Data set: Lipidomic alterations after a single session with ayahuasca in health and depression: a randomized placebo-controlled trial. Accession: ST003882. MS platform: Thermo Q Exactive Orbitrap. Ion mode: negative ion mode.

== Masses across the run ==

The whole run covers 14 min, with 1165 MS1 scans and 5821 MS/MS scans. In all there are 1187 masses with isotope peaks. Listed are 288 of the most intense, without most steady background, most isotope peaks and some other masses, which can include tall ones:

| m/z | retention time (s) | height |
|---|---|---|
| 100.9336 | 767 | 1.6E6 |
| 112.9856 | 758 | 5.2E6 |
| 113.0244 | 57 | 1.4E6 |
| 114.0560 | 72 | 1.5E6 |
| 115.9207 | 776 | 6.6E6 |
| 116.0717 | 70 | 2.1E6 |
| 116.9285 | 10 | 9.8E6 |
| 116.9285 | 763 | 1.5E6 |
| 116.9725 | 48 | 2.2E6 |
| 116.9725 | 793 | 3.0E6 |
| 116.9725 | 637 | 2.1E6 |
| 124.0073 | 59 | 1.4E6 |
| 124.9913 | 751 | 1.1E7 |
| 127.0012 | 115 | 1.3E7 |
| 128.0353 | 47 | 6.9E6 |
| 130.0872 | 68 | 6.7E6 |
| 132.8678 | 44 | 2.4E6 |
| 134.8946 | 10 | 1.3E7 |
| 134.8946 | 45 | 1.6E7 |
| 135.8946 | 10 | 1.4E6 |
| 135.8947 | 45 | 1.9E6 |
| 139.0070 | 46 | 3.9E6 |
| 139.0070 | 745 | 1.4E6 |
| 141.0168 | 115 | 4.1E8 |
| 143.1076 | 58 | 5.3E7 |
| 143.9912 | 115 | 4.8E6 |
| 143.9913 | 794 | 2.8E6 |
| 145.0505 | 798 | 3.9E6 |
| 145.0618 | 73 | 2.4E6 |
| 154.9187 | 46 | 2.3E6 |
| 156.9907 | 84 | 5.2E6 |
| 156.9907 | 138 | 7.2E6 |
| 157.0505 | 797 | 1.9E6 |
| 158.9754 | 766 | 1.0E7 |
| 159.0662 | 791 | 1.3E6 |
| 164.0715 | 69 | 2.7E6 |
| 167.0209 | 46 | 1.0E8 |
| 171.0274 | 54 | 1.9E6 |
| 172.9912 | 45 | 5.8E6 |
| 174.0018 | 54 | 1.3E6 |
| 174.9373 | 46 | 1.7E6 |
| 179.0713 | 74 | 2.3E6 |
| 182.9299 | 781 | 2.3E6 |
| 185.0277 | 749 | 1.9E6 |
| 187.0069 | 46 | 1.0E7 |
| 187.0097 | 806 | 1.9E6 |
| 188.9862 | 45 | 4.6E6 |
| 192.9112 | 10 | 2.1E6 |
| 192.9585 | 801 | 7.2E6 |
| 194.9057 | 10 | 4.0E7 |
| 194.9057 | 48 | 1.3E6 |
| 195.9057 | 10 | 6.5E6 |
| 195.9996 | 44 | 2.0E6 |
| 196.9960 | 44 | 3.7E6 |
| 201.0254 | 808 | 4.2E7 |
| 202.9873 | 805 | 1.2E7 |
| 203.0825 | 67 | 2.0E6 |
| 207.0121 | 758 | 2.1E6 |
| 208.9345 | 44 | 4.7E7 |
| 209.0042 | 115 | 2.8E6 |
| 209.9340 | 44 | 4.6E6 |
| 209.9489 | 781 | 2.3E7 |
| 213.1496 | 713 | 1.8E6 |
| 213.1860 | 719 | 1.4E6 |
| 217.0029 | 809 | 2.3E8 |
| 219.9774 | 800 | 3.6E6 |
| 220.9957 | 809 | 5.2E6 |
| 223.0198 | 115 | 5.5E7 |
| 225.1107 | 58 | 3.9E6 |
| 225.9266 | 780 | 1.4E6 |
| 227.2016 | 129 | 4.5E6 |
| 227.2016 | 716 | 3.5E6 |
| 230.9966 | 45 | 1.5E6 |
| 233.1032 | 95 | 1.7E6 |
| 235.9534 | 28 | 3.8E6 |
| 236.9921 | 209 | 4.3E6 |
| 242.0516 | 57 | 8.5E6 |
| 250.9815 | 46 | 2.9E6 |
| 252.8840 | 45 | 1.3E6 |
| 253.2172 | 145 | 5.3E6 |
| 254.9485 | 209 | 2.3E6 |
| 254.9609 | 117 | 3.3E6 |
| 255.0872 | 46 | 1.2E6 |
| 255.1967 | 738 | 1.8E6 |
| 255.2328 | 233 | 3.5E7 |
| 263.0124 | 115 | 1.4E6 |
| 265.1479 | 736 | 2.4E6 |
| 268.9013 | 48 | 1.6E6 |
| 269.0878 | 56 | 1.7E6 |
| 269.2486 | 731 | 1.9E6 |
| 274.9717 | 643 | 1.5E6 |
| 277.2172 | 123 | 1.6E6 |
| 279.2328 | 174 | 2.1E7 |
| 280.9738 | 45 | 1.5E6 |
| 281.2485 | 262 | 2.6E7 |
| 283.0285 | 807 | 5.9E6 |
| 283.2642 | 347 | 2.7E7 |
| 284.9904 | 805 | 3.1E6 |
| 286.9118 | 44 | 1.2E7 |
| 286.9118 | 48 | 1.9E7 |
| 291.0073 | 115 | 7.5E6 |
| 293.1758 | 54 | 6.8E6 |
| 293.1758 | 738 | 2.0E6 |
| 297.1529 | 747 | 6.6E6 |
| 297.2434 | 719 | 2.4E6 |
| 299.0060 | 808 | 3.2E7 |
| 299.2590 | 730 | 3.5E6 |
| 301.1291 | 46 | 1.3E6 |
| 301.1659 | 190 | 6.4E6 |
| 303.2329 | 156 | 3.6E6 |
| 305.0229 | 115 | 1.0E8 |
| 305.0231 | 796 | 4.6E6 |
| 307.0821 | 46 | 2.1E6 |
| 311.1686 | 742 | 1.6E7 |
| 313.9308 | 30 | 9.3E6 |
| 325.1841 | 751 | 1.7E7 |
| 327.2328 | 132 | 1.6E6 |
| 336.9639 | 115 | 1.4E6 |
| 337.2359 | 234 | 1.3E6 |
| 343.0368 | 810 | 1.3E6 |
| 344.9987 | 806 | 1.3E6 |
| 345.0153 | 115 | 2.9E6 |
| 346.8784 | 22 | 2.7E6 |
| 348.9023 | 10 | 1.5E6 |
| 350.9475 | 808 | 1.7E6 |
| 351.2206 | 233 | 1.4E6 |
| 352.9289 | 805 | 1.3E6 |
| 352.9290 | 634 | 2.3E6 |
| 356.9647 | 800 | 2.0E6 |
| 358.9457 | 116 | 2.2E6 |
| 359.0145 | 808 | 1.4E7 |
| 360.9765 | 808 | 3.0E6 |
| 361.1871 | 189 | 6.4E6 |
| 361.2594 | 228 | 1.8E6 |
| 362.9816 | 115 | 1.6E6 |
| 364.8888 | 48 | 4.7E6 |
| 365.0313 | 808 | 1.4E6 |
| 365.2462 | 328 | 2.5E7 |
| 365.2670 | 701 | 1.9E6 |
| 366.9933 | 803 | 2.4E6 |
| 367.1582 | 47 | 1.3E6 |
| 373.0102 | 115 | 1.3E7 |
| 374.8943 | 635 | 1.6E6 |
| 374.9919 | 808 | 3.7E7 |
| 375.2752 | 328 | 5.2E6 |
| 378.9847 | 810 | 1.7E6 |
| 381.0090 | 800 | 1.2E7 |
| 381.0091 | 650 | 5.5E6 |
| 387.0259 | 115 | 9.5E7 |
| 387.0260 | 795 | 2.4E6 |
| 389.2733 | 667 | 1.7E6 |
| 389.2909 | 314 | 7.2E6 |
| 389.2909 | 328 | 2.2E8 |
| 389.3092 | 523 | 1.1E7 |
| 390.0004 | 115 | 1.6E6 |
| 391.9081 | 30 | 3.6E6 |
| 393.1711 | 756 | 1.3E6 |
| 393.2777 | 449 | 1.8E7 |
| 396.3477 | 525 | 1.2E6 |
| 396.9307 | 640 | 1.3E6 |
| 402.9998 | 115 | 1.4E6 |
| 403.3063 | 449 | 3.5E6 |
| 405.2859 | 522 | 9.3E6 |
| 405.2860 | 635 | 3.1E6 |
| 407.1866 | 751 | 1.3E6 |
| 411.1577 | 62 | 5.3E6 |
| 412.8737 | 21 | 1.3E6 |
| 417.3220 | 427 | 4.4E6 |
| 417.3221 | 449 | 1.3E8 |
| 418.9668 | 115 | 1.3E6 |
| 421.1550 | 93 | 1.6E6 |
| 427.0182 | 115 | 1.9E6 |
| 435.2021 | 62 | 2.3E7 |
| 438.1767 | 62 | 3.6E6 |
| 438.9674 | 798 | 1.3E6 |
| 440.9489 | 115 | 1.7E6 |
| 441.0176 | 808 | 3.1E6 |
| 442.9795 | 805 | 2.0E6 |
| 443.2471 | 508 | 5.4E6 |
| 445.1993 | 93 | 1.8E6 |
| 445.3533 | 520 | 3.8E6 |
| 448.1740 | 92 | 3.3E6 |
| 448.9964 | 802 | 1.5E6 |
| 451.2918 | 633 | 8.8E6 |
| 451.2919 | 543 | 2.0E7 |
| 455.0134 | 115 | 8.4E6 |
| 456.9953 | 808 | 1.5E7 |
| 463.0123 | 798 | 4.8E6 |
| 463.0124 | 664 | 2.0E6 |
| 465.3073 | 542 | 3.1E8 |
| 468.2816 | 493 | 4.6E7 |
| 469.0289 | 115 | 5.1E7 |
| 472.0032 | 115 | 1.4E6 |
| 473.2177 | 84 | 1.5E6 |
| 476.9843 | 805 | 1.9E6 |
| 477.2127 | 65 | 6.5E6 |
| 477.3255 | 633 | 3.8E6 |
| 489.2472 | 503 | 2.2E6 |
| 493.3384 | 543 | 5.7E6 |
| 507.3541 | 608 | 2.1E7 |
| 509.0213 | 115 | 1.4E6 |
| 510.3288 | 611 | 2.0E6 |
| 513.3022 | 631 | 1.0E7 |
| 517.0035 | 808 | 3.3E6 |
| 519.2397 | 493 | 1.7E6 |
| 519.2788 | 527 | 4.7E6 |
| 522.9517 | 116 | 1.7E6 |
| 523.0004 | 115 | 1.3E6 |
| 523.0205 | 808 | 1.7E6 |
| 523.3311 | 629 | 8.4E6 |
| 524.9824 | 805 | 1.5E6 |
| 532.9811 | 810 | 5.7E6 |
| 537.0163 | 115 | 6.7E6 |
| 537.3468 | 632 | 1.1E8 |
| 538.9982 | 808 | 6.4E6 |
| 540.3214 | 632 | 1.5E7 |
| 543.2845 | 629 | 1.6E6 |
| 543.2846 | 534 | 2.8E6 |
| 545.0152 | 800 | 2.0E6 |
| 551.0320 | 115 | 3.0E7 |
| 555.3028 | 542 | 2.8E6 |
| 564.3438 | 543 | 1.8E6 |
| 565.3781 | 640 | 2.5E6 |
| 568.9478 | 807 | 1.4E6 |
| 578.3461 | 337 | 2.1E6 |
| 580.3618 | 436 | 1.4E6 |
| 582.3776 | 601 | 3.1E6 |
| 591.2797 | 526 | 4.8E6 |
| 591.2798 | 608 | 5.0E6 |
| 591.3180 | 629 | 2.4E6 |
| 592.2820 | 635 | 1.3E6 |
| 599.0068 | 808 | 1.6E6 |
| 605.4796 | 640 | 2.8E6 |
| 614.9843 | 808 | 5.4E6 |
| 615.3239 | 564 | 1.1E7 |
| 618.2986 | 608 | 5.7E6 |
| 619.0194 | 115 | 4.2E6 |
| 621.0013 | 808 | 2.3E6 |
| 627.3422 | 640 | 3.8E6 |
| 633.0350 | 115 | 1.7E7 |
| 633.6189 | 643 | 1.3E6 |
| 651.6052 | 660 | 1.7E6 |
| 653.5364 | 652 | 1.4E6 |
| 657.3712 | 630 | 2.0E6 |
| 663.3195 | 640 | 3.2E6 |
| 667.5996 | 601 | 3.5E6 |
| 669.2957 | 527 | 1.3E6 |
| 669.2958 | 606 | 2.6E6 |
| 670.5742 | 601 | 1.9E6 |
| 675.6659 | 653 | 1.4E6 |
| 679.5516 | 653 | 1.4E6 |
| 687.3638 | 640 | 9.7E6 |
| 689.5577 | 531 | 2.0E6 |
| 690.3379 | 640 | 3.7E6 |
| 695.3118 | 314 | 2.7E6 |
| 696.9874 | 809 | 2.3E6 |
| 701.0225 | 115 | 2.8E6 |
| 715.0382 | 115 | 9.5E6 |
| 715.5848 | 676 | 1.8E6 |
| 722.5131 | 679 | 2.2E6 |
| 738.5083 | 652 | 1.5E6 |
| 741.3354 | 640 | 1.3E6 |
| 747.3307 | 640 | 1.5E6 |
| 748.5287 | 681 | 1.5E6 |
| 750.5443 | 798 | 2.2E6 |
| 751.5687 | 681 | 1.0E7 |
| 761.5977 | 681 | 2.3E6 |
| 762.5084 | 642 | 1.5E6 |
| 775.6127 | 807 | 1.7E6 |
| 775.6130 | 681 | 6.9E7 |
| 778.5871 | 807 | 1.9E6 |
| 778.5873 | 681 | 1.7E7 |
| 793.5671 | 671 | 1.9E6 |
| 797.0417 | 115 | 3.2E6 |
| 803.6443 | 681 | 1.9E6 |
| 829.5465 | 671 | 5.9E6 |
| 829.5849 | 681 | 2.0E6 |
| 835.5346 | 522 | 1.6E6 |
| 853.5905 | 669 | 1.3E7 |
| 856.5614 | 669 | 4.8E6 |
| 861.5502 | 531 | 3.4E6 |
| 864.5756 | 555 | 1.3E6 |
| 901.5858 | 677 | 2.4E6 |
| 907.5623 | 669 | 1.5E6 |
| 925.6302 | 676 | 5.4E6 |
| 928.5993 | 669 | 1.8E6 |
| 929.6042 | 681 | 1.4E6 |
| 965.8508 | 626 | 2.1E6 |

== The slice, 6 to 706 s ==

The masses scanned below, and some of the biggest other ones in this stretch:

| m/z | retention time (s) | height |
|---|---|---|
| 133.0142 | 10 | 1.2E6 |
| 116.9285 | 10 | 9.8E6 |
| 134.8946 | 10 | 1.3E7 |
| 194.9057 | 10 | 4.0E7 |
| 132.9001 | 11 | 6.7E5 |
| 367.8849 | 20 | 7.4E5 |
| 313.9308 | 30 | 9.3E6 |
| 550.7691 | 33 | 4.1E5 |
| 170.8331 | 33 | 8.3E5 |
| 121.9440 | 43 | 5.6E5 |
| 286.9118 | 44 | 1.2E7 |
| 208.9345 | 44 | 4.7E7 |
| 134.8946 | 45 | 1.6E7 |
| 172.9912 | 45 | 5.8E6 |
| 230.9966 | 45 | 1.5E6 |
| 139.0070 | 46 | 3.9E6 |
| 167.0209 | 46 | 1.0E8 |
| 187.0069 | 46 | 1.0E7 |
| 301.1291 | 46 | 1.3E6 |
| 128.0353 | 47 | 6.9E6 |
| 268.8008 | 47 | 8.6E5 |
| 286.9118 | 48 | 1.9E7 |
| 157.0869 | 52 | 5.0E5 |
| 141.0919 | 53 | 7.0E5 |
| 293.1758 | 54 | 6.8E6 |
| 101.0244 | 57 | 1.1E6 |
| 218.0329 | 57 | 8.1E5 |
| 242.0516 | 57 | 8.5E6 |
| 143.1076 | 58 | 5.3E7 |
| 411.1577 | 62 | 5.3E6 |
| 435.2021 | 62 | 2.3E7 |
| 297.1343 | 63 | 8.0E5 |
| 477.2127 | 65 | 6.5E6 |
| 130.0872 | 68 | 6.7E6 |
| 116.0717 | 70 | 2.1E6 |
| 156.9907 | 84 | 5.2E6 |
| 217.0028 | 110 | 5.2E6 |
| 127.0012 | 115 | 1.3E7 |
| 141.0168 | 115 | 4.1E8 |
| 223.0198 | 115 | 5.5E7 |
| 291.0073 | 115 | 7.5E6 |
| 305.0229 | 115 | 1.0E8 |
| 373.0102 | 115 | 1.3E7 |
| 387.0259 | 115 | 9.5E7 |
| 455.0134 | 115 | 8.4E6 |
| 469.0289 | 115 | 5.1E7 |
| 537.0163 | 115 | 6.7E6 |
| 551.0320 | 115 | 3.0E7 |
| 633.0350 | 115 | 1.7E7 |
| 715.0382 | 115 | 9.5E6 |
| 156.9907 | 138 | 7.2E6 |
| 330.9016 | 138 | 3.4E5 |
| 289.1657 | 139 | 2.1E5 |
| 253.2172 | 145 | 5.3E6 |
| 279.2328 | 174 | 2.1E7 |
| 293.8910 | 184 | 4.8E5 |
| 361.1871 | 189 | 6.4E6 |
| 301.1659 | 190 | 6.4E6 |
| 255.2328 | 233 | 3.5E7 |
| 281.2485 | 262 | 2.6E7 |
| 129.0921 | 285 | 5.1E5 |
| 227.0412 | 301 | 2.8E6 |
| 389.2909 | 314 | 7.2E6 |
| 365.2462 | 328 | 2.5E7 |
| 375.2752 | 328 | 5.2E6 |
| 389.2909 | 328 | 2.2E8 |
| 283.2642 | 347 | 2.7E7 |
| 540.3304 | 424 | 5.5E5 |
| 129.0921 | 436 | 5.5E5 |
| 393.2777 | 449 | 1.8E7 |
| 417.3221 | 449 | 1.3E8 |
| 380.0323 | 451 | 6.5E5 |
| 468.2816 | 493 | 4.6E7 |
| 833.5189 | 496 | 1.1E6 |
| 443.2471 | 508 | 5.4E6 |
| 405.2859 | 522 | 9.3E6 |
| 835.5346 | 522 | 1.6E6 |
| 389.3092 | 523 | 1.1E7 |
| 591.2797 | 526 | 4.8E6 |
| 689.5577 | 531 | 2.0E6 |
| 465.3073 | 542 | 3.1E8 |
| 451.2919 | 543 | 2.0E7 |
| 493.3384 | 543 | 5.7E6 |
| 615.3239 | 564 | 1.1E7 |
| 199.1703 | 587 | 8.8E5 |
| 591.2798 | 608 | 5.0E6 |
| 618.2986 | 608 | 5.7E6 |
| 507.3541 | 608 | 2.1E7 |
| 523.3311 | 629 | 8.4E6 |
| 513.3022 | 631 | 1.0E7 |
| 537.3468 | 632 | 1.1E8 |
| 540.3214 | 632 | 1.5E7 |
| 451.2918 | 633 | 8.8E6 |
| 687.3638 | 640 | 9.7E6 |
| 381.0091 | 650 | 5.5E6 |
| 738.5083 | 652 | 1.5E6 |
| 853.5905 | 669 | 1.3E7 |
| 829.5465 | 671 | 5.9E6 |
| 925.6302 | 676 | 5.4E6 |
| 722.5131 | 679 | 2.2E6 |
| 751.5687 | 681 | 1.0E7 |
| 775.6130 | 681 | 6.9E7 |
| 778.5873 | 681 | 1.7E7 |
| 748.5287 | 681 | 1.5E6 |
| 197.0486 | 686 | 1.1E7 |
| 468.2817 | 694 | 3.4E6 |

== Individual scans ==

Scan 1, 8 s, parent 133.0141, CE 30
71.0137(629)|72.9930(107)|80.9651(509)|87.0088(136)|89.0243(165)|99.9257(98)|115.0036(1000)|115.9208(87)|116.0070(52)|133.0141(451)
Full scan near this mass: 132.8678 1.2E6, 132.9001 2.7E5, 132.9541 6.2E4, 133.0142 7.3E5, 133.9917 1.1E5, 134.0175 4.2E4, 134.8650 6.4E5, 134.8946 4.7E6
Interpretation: Mass differences fit H2O to 115.0036. Ion formula C4H5O5-; adduct and structure open. This scan alone may not settle the call. Estimated probability 0.98. The spectrum may be mixed.

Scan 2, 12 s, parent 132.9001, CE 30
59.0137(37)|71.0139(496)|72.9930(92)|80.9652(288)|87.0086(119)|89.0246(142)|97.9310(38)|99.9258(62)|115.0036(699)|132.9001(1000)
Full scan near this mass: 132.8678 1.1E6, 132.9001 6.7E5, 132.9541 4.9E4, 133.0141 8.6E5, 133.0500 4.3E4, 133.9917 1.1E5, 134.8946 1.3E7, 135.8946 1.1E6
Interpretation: Unassigned. The spectrum may be mixed.

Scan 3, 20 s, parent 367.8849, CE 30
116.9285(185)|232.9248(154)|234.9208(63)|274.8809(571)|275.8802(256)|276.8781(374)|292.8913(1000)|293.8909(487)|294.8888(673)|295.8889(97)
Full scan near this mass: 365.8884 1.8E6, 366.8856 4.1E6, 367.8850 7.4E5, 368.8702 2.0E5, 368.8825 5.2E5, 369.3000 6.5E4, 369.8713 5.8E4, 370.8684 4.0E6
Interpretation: Likely inorganic or metal-containing ion. Estimated probability 0.80.

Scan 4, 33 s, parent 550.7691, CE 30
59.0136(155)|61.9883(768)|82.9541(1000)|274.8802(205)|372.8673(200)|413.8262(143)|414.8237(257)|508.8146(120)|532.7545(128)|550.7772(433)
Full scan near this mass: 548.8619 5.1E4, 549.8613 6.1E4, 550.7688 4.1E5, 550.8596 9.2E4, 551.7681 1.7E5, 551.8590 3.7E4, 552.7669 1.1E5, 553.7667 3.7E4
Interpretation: Likely inorganic or metal-containing ion. Estimated probability 0.65.

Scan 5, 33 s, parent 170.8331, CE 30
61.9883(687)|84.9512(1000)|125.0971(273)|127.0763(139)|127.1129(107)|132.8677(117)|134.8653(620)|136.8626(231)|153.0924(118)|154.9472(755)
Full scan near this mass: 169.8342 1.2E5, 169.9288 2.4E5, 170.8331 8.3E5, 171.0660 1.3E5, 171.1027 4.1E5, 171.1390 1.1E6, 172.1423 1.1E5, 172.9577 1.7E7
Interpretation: No confident match or formula. The spectrum may be mixed.

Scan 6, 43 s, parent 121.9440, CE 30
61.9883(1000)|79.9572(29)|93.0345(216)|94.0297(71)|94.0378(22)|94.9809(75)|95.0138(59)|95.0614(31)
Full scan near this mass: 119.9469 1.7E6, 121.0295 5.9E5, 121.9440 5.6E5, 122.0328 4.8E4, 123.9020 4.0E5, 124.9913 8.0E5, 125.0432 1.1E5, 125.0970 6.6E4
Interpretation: Not annotated.

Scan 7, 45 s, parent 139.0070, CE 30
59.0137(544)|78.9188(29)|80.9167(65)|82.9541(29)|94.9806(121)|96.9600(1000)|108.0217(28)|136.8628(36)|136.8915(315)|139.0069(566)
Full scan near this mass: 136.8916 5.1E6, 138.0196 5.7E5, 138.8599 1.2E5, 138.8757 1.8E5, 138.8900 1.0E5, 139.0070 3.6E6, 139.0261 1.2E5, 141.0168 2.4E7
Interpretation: Mass differences fit C3H6 to 96.9600. Likely formula C3H8O4S ([M-H]-, ion C3H7O4S-). Estimated probability 0.87.

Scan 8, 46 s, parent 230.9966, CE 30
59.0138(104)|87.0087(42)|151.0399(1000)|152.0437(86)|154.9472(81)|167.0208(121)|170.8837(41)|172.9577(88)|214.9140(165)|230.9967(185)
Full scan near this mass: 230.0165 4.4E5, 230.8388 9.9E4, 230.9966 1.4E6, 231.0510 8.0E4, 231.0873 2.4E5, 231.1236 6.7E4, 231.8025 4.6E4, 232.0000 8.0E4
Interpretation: Mass differences fit SO3 to 151.0399. Tentative formulas, best first: C8H7O6S- 0.80. Top candidate: [M-H]- of C8H8O6S. If C8H7O6S-: peaks explained: 151.0399 C8H7O3-, 87.0087 C3H3O3-, 59.0138 C2H3O2-.

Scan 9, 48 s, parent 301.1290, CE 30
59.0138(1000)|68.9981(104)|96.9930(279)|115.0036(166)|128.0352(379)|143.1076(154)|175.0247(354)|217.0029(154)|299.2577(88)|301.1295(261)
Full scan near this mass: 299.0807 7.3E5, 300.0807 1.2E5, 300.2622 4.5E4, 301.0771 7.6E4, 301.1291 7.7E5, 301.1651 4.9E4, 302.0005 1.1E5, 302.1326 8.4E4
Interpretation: Assigned ions: 175.0247 C6H7O6-, 96.9930 C4HO3-, 59.0138 C2H3O2-. Ion formula probably C14H21O7-. Estimated probability 0.66.

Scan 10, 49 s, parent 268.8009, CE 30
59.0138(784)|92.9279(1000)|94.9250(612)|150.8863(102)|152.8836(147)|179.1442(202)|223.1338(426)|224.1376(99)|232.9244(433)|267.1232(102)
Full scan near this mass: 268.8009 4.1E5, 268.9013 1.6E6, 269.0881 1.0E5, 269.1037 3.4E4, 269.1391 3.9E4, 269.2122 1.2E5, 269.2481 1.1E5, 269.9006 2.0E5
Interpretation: Likely inorganic or metal-containing ion. This scan alone may not settle the call. Estimated probability 0.78. The spectrum may be mixed.

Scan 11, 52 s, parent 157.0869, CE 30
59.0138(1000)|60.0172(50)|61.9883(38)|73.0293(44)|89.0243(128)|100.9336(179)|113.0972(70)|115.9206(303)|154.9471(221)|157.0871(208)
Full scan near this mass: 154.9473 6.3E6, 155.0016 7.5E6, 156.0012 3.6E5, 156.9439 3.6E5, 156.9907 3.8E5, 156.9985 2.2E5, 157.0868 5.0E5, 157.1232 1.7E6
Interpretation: Likely formula C8H14O3 ([M-H]-, ion C8H13O3-). Estimated probability 0.93.
Structure candidates for C8H14O3 [M-H]-, most likely first:
4-hydroxy-5-(2-methylpropyl)oxolan-2-one, CC(C)CC1OC(=O)CC1O 9%
Tetrahydro-4-hydroxy-6-propylpyran-2-one, CCCC1CC(O)CC(=O)O1 5%
CC1CCCC(O)CC(=O)O1 3%
none of these 83%

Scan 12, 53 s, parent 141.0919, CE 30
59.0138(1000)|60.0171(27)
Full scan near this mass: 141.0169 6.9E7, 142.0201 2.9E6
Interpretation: Likely formula C8H14O2 ([M-H]-, ion C8H13O2-). Estimated probability 0.77. The spectrum may be mixed.
Structure candidates for C8H14O2 [M-H]-, most likely first:
3-Hexenyl acetate, CCC=CCCOC(C)=O 9%
none of these 91%

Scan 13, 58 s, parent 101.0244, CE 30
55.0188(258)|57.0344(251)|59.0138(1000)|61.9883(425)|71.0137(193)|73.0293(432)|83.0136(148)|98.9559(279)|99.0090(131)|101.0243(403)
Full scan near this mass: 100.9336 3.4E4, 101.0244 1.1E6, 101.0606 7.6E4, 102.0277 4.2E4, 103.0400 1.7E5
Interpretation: Ion formula C4H5O3-; adduct and structure open. Estimated probability 1.00.

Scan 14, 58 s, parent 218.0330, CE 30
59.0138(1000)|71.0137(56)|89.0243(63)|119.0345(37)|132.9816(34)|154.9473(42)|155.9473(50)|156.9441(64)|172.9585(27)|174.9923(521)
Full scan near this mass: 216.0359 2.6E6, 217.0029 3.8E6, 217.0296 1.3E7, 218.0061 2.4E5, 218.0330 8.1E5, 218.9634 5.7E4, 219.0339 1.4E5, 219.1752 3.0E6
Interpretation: Fragments with one fitting formula: 89.0243 C3H5O3-, 71.0137 C3H3O2-, 59.0138 C2H3O2-.

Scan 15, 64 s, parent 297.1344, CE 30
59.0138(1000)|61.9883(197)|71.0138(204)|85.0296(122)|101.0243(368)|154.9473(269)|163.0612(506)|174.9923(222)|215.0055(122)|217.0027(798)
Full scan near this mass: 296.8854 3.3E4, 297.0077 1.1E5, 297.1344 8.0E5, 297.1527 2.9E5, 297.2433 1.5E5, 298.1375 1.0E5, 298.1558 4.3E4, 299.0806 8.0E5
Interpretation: Ion formula C15H21O6-; adduct and structure open. Estimated probability 0.97.

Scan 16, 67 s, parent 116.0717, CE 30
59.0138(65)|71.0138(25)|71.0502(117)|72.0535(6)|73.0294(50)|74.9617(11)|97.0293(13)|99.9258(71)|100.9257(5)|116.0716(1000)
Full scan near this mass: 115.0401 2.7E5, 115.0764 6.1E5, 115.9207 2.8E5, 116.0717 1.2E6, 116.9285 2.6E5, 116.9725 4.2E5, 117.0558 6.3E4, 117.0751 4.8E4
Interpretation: Likely formula C5H11NO2 ([M-H]-, ion C5H10NO2-). Estimated probability 0.97.

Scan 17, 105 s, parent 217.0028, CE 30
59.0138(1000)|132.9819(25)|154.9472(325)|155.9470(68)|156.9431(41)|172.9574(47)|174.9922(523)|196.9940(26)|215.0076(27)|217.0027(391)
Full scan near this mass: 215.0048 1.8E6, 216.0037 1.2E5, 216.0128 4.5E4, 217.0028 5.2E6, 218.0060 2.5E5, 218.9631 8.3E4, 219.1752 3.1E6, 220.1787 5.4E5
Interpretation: Mass differences fit C2H2O to 174.9922. Fragments with one fitting formula: 59.0138 C2H3O2-.

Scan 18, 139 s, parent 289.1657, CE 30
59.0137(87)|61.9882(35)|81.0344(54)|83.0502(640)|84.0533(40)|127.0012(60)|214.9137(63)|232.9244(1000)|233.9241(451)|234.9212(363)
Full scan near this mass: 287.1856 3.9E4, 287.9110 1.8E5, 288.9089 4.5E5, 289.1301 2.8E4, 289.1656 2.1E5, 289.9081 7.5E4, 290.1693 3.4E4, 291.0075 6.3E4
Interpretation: Fragments with one fitting formula: 83.0502 C5H7O-, 81.0344 C5H5O-, 59.0137 C2H3O2-. The spectrum may be mixed.

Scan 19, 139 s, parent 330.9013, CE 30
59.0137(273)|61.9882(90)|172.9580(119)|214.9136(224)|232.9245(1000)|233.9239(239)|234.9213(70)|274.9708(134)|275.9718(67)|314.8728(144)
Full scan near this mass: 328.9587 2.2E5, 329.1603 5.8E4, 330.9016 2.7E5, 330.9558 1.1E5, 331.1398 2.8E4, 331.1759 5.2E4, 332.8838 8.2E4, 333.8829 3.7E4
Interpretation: Likely inorganic or metal-containing ion. Estimated probability 0.80.

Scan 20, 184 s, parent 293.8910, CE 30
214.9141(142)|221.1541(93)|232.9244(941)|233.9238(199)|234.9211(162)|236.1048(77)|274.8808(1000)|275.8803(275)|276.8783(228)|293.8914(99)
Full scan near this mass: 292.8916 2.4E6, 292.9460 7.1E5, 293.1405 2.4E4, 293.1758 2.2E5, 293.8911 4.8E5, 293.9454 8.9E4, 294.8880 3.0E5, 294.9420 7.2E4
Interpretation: Likely inorganic or metal-containing ion. Estimated probability 0.80.

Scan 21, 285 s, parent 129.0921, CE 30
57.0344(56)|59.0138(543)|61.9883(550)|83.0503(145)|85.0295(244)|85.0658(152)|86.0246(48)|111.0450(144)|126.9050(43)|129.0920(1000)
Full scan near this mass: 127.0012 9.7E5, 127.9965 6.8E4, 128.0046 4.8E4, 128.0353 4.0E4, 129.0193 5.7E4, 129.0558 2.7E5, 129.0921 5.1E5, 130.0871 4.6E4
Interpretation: Mass differences fit C2H6O to 83.0503. Ion formula C7H13O2-; adduct and structure open. Estimated probability 1.00.

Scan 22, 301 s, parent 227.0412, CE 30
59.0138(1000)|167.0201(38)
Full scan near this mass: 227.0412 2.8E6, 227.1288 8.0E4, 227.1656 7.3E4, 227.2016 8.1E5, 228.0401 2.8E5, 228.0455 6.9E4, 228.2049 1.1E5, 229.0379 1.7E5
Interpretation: Fragments with one fitting formula: 59.0138 C2H3O2-. Tentative formulas, best first: C6H11O9- 0.48; C7H15O4S2- 0.13.

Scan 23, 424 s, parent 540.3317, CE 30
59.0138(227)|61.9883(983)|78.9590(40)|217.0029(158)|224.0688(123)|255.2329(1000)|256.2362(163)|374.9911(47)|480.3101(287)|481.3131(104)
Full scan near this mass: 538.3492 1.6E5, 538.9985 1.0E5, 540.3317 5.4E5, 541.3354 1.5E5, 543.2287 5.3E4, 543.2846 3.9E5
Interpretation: Fragments are those of a lysophosphatidylcholine. Mass fits LPC 16:0, C24H50NO7P, as [M+HCOO]-. Branching and the place of the chain on the backbone are not determined.

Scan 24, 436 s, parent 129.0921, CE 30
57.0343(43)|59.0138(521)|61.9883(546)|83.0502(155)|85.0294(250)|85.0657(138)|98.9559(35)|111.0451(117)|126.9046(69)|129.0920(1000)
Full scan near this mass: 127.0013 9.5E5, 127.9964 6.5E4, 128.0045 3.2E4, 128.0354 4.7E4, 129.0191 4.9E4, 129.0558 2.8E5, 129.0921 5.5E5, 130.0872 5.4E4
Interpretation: Mass differences fit C2H6O to 83.0502. Ion formula C7H13O2-; adduct and structure open. Estimated probability 1.00.

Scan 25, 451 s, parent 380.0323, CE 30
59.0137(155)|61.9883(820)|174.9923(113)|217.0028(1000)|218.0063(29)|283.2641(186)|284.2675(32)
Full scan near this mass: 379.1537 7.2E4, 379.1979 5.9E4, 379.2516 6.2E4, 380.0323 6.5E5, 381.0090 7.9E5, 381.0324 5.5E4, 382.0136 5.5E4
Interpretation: Fragments with one fitting formula: 59.0137 C2H3O2-. Tentative formulas, best first: C16H9F3N3O3S- 0.65; C9H18NO11S2- 0.35.

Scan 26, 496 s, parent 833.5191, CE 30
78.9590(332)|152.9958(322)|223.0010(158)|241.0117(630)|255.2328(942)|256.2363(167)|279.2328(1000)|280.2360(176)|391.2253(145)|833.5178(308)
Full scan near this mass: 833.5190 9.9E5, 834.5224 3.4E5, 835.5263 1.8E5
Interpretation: Fragments are those of a phosphatidylinositol. Mass fits PI 16:0_18:2, C43H79O13P, as [M-H]-.

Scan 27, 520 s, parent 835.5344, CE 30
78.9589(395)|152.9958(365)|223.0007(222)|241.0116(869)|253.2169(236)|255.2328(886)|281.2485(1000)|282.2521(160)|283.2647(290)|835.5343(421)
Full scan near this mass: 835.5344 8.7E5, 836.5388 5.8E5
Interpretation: [M-H]- of PI 16:0_18:1, C43H81O13P (rule-based lipid annotation).

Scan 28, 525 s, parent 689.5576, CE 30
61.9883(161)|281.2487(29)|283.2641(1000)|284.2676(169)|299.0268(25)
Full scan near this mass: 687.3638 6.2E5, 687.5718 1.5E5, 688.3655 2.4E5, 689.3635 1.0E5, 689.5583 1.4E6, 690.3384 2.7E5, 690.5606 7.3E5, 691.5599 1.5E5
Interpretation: Tentative formulas, best first: C40H73N4O5- 0.13.

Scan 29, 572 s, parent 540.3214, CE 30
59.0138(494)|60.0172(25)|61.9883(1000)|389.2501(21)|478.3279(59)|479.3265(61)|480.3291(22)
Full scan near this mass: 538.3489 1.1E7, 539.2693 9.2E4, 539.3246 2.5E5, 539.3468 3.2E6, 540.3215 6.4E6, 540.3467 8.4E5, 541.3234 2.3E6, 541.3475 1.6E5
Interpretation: Fragments with one fitting formula: 59.0138 C2H3O2-. Tentative formulas, best first: C25H50NO9S- 0.41.

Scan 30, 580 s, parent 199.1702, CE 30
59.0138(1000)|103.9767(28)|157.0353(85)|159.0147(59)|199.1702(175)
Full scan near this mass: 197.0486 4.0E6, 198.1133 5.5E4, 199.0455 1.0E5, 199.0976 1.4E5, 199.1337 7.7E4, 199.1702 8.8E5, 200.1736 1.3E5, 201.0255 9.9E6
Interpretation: Likely formula C12H24O2 ([M-H]-, ion C12H23O2-). Estimated probability 0.71.

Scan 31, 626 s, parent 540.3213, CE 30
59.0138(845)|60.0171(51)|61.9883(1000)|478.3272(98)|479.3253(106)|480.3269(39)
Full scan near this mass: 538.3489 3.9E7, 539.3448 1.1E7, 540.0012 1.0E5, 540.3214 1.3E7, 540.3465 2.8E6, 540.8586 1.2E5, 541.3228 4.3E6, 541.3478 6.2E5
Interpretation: Fragments with one fitting formula: 59.0138 C2H3O2-. Tentative formulas, best first: C27H47N3O6P- 0.12.

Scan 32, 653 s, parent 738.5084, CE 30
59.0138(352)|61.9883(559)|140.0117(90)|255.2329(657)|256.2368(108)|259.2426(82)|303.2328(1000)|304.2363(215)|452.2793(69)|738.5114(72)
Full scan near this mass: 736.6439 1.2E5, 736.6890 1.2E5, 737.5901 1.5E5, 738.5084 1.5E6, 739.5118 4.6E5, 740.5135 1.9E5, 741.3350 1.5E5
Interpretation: Fragments are those of a phosphatidylethanolamine. Mass fits PE 16:0_20:4, C41H74NO8P, as [M-H]-.

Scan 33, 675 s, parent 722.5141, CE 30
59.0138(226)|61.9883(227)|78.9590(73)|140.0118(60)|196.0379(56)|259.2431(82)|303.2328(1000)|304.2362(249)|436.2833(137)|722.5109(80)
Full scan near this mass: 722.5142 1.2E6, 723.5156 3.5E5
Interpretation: Peaks explained: 436.2833 C21H43NO6P-, 303.2328 C20H31O2-, 259.2431 C19H31-, 140.0118 C2H7NO4P-, 78.9590 O3P-, 59.0138 C2H3O2-. Ion formula C41H73NO7P-; adduct and structure open. Estimated probability 1.00.

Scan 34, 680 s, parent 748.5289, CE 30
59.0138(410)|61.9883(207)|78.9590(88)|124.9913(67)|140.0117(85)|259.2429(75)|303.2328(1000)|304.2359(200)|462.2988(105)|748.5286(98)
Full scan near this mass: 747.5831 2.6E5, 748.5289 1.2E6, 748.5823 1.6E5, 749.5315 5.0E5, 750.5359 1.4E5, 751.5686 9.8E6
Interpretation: Fragment formulas: 462.2988 C23H45NO6P-, 303.2328 C20H31O2-, 78.9590 O3P-, 59.0138 C2H3O2-. Ion formula C43H75NO7P-; adduct and structure open. Estimated probability 0.99. Class: Glycerophospholipids.

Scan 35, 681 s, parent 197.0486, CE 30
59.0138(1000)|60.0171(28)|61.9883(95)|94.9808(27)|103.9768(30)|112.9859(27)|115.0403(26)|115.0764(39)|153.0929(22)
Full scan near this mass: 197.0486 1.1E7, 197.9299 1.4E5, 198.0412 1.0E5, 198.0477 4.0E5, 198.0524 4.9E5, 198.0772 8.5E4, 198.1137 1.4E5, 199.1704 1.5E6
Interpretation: Fragments with one fitting formula: 59.0138 C2H3O2-. Tentative formulas, best first: C6H13O5S- 0.86. Top candidate: [M-H]- of C6H14O5S.

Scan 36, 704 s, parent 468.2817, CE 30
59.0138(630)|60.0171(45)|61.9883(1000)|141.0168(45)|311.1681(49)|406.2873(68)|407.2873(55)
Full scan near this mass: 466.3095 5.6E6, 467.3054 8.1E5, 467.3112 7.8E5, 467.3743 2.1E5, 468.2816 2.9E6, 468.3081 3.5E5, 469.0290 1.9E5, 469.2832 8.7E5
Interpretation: Fragments with one fitting formula: 59.0138 C2H3O2-. Tentative formulas, best first: C21H42NO10- 0.84.

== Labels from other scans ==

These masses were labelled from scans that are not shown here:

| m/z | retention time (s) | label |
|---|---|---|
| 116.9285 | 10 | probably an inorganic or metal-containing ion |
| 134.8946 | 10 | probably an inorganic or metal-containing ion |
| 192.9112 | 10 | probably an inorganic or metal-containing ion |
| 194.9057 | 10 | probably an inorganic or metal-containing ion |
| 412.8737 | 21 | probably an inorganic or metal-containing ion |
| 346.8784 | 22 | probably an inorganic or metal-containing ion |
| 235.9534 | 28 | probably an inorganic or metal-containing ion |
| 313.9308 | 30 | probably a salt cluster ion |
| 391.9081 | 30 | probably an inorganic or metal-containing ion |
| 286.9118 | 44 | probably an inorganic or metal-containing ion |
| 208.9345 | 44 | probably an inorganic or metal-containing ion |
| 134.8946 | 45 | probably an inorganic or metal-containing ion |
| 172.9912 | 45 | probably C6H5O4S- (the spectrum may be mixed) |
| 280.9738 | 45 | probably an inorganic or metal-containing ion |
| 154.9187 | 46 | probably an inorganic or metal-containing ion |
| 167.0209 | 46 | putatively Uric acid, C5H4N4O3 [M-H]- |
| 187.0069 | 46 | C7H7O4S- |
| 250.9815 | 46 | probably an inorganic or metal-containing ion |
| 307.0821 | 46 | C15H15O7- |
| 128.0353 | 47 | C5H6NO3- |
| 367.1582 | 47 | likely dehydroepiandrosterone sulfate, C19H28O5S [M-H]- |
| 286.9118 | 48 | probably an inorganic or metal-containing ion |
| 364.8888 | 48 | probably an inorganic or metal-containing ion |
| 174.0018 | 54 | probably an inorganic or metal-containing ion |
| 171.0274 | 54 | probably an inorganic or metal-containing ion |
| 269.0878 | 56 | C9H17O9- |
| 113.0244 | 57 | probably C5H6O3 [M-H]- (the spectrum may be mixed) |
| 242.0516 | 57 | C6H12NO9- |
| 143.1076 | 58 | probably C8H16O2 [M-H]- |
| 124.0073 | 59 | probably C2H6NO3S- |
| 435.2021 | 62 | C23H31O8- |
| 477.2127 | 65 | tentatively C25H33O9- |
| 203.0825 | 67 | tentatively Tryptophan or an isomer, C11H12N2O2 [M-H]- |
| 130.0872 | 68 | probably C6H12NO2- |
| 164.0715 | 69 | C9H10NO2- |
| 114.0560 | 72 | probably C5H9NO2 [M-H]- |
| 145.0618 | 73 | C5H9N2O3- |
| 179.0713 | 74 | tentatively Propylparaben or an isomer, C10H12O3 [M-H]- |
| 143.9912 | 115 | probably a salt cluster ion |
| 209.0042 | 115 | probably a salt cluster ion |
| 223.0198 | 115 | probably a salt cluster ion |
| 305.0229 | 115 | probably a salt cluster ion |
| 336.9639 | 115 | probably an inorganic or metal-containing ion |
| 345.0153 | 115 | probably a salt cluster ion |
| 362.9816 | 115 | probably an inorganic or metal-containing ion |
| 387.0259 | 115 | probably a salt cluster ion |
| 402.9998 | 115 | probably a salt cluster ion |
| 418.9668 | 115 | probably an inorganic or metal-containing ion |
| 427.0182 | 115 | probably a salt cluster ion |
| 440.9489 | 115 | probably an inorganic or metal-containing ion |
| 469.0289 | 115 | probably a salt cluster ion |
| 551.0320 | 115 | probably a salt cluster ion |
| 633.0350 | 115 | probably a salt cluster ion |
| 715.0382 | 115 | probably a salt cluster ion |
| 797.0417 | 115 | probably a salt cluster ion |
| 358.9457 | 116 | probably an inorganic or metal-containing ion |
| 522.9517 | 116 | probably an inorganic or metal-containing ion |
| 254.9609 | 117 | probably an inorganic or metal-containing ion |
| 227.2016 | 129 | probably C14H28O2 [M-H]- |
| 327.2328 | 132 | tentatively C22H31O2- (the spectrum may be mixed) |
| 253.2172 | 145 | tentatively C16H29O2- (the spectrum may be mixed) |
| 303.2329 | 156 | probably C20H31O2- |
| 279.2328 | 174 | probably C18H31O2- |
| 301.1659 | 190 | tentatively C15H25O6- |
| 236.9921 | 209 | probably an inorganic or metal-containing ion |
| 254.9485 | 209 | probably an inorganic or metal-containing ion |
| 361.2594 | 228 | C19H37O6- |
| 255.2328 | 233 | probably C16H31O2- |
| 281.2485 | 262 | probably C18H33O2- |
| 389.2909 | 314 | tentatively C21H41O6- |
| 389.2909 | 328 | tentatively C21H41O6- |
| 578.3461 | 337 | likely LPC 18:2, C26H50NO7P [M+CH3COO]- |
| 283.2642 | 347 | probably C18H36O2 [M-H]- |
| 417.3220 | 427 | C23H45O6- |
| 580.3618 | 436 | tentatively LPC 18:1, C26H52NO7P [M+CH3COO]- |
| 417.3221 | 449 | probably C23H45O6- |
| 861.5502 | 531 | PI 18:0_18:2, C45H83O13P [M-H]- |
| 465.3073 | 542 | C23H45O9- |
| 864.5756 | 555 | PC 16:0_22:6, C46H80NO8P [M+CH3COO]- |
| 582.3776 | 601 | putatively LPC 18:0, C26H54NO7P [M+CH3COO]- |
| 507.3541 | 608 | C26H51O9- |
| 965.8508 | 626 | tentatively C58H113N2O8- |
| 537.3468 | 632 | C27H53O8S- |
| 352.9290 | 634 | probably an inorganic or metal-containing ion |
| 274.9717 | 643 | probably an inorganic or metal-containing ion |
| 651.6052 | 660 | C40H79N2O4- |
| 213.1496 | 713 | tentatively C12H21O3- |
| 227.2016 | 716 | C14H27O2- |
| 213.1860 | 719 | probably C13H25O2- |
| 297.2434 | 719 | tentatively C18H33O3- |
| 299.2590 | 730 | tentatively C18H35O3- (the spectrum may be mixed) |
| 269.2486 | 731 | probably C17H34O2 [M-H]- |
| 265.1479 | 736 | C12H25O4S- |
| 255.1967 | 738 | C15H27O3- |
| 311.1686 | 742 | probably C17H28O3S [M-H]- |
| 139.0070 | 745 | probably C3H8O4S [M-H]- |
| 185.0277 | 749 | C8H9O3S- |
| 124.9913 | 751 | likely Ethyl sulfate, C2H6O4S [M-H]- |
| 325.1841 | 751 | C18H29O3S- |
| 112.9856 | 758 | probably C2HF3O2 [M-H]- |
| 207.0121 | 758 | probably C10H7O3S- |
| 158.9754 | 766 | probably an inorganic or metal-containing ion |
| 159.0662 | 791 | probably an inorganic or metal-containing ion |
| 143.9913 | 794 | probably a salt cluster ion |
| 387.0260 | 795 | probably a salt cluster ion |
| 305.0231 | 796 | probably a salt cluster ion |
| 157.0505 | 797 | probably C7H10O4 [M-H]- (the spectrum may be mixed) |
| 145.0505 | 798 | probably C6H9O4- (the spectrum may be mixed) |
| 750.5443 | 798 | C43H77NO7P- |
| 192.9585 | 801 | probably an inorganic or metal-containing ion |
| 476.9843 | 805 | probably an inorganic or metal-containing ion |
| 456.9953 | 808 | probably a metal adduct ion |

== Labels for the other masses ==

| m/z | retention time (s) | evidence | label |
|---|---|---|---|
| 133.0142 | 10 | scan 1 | probably C4H5O5- (the spectrum may be mixed) |
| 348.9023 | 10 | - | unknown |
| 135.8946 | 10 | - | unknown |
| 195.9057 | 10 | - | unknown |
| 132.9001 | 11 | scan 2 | unknown |
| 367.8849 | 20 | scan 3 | probably an inorganic or metal-containing ion |
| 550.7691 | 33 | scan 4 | probably an inorganic or metal-containing ion |
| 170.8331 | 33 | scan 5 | unknown |
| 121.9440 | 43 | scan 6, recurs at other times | unknown (perhaps background, or a peak's tail) |
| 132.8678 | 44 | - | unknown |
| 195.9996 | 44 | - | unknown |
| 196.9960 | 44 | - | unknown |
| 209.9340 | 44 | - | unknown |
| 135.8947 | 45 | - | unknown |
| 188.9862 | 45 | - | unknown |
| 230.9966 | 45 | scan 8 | unknown |
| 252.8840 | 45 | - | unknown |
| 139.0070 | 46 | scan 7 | probably C3H8O4S [M-H]- |
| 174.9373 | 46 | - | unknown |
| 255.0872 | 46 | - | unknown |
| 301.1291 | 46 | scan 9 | tentatively C14H21O7- |
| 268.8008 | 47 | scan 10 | probably an inorganic or metal-containing ion |
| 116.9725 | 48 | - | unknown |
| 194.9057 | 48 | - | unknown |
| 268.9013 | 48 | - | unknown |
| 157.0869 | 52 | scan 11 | probably C8H14O3 [M-H]- |
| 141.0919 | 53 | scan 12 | probably C8H14O2 [M-H]- (the spectrum may be mixed) |
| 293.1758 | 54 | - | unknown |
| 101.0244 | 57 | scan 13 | C4H5O3- |
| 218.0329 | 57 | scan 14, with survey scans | probably an isotope peak of 215.0327 |
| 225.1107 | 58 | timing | probably [M-H+CH3COONa]- of the molecule that gives 143.1076 (C8H16O2) |
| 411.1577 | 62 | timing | probably [M+Cl]- of the molecule that gives 435.2021 (C21H28O6) |
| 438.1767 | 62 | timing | probably [M+NO3]- of the molecule that gives 435.2021 (C21H28O6) |
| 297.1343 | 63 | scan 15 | C15H21O6- |
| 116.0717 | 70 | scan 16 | probably C5H11NO2 [M-H]- |
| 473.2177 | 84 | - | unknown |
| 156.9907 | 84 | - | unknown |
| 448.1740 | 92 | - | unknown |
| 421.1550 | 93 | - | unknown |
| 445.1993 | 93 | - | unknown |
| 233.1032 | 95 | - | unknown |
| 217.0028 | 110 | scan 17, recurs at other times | unknown (perhaps background, or a peak's tail) |
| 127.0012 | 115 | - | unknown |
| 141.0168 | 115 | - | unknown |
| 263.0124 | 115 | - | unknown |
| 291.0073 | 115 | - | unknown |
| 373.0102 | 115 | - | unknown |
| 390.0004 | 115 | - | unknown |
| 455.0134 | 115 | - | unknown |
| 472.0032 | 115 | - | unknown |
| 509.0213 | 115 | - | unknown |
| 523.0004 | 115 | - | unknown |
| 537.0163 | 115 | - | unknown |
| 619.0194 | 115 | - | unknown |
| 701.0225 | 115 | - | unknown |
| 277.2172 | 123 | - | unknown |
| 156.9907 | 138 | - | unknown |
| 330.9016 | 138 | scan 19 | probably an inorganic or metal-containing ion |
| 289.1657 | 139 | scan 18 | unknown |
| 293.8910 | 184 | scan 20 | probably an inorganic or metal-containing ion |
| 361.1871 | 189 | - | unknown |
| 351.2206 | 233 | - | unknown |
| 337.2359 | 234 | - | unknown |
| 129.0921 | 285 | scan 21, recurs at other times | C7H13O2- (perhaps background, or a peak's tail) |
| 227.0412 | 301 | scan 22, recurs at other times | unknown (perhaps background, or a peak's tail) |
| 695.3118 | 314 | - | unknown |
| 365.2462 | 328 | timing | probably [M+Cl]- of the molecule that gives 389.2909 (tentatively C19H38O4) |
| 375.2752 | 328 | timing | probably [M+HCOO]- of the molecule that gives 389.2909 (tentatively C19H38O4) |
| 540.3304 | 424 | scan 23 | LPC 16:0, C24H50NO7P [M+HCOO]- |
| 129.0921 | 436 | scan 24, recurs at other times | C7H13O2- (perhaps background, or a peak's tail) |
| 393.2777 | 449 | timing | probably [M+Cl]- of the molecule that gives 417.3221 (C21H42O4) |
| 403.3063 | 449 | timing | probably [M+HCOO]- of the molecule that gives 417.3221 (C21H42O4) |
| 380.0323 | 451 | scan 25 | unknown |
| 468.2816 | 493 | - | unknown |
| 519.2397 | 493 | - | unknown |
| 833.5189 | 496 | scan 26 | PI 16:0_18:2, C43H79O13P [M-H]- |
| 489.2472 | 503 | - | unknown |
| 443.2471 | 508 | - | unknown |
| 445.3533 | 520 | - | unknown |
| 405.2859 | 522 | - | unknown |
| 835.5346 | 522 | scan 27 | PI 16:0_18:1, C43H81O13P [M-H]- |
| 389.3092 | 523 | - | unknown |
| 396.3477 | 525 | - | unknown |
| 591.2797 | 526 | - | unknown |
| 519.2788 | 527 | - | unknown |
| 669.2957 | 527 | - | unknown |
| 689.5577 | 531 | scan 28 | unknown |
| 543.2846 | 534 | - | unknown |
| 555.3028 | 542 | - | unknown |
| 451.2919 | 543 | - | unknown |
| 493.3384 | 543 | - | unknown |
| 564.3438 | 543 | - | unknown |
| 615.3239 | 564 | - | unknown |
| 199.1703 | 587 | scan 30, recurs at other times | probably C12H24O2 [M-H]- (perhaps background, or a peak's tail) |
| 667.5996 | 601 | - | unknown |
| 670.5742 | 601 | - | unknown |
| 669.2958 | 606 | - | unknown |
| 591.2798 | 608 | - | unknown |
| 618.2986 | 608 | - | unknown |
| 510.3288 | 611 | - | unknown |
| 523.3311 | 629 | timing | probably [M+HCOO]- of the molecule that gives 537.3468 (C25H50O6S) |
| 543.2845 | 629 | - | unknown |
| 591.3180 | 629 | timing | probably [M+CF3COO]- of the molecule that gives 537.3468 (C25H50O6S) |
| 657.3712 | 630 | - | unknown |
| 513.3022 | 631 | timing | probably [M+Cl]- of the molecule that gives 537.3468 (C25H50O6S) |
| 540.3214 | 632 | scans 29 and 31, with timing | probably [M+NO3]- of the molecule that gives 537.3468 (C25H50O6S) |
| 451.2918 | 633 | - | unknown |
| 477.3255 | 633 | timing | probably [M-H]- of the molecule that gives 537.3468 (C25H50O6S) |
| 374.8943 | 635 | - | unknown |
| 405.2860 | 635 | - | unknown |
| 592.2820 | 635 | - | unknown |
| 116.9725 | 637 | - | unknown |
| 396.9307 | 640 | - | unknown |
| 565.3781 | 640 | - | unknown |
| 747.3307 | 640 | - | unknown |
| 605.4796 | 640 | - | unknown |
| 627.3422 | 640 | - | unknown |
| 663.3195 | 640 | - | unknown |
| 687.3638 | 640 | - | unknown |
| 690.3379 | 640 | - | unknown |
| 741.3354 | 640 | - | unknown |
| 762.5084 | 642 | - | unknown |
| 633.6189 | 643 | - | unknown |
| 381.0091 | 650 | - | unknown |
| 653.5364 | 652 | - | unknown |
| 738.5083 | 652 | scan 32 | PE 16:0_20:4, C41H74NO8P [M-H]- |
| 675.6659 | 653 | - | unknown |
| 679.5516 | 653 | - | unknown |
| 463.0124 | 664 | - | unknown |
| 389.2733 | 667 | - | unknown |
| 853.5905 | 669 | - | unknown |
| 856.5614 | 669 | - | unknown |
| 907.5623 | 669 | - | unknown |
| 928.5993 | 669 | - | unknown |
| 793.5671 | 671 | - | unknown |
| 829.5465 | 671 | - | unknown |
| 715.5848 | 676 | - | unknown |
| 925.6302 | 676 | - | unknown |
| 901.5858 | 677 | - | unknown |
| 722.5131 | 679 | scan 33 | C41H73NO7P- |
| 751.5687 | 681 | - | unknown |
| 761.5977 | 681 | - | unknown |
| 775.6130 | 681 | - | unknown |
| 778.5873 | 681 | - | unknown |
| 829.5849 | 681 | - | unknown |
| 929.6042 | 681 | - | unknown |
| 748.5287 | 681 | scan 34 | C43H75NO7P- |
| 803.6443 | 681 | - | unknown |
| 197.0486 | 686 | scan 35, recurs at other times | unknown (perhaps background, or a peak's tail) |
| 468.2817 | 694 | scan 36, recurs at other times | unknown (perhaps background, or a peak's tail) |
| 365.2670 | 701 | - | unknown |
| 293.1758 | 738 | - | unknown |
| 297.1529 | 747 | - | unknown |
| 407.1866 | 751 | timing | probably [M-H+CH3COONa]- of the molecule that gives 325.1841 (C18H30O3S) |
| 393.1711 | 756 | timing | probably [M-H+HCOONa]- of the molecule that gives 325.1841 (C18H30O3S) |
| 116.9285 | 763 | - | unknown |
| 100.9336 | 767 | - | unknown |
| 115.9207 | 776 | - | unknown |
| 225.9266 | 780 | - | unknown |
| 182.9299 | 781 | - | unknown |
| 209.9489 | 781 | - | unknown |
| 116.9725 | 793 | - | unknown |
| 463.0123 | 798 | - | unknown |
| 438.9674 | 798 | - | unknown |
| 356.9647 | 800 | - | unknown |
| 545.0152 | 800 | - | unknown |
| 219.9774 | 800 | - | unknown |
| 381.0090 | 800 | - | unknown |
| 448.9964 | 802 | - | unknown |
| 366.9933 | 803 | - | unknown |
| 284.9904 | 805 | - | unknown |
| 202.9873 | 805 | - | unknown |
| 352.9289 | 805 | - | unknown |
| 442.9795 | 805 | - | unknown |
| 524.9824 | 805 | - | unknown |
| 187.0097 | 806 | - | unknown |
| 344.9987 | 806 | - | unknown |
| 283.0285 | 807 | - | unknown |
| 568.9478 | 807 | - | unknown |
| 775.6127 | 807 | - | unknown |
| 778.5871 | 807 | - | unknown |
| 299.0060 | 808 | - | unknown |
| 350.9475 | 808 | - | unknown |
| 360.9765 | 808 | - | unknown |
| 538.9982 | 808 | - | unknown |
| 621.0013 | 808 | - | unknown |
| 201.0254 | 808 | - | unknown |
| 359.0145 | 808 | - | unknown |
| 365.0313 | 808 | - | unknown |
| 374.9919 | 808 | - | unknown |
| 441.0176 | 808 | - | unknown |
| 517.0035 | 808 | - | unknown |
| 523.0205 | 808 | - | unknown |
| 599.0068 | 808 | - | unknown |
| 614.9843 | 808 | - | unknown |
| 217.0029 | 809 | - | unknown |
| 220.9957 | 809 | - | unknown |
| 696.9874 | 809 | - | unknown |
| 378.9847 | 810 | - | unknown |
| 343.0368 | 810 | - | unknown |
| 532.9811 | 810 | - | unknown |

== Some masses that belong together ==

- At 58 s, 2 masses probably come from one molecule, C8H16O2: 143.1076 [M-H]- and 225.1107 [M-H+CH3COONa]-.
- At 62 s, 3 masses probably come from one molecule, C21H28O6: 435.2021 [M+CH3COO]-, 411.1577 [M+Cl]- and 438.1767 [M+NO3]-.
- At 328 s, 3 masses probably come from one molecule, C19H38O4: 389.2909 [M+CH3COO]-, 375.2752 [M+HCOO]- and 365.2462 [M+Cl]-.
- At 449 s, 3 masses probably come from one molecule, C21H42O4: 417.3221 [M+CH3COO]-, 403.3063 [M+HCOO]- and 393.2777 [M+Cl]-.
- At 632 s, 6 masses probably come from one molecule, C25H50O6S: 537.3468 [M+CH3COO]-, 477.3255 [M-H]-, 523.3311 [M+HCOO]-, 513.3022 [M+Cl]-, 540.3214 [M+NO3]- and 591.3180 [M+CF3COO]-.
- At 751 s, 3 masses probably come from one molecule, C18H30O3S: 325.1841 [M-H]-, 393.1711 [M-H+HCOONa]- and 407.1866 [M-H+CH3COONa]-.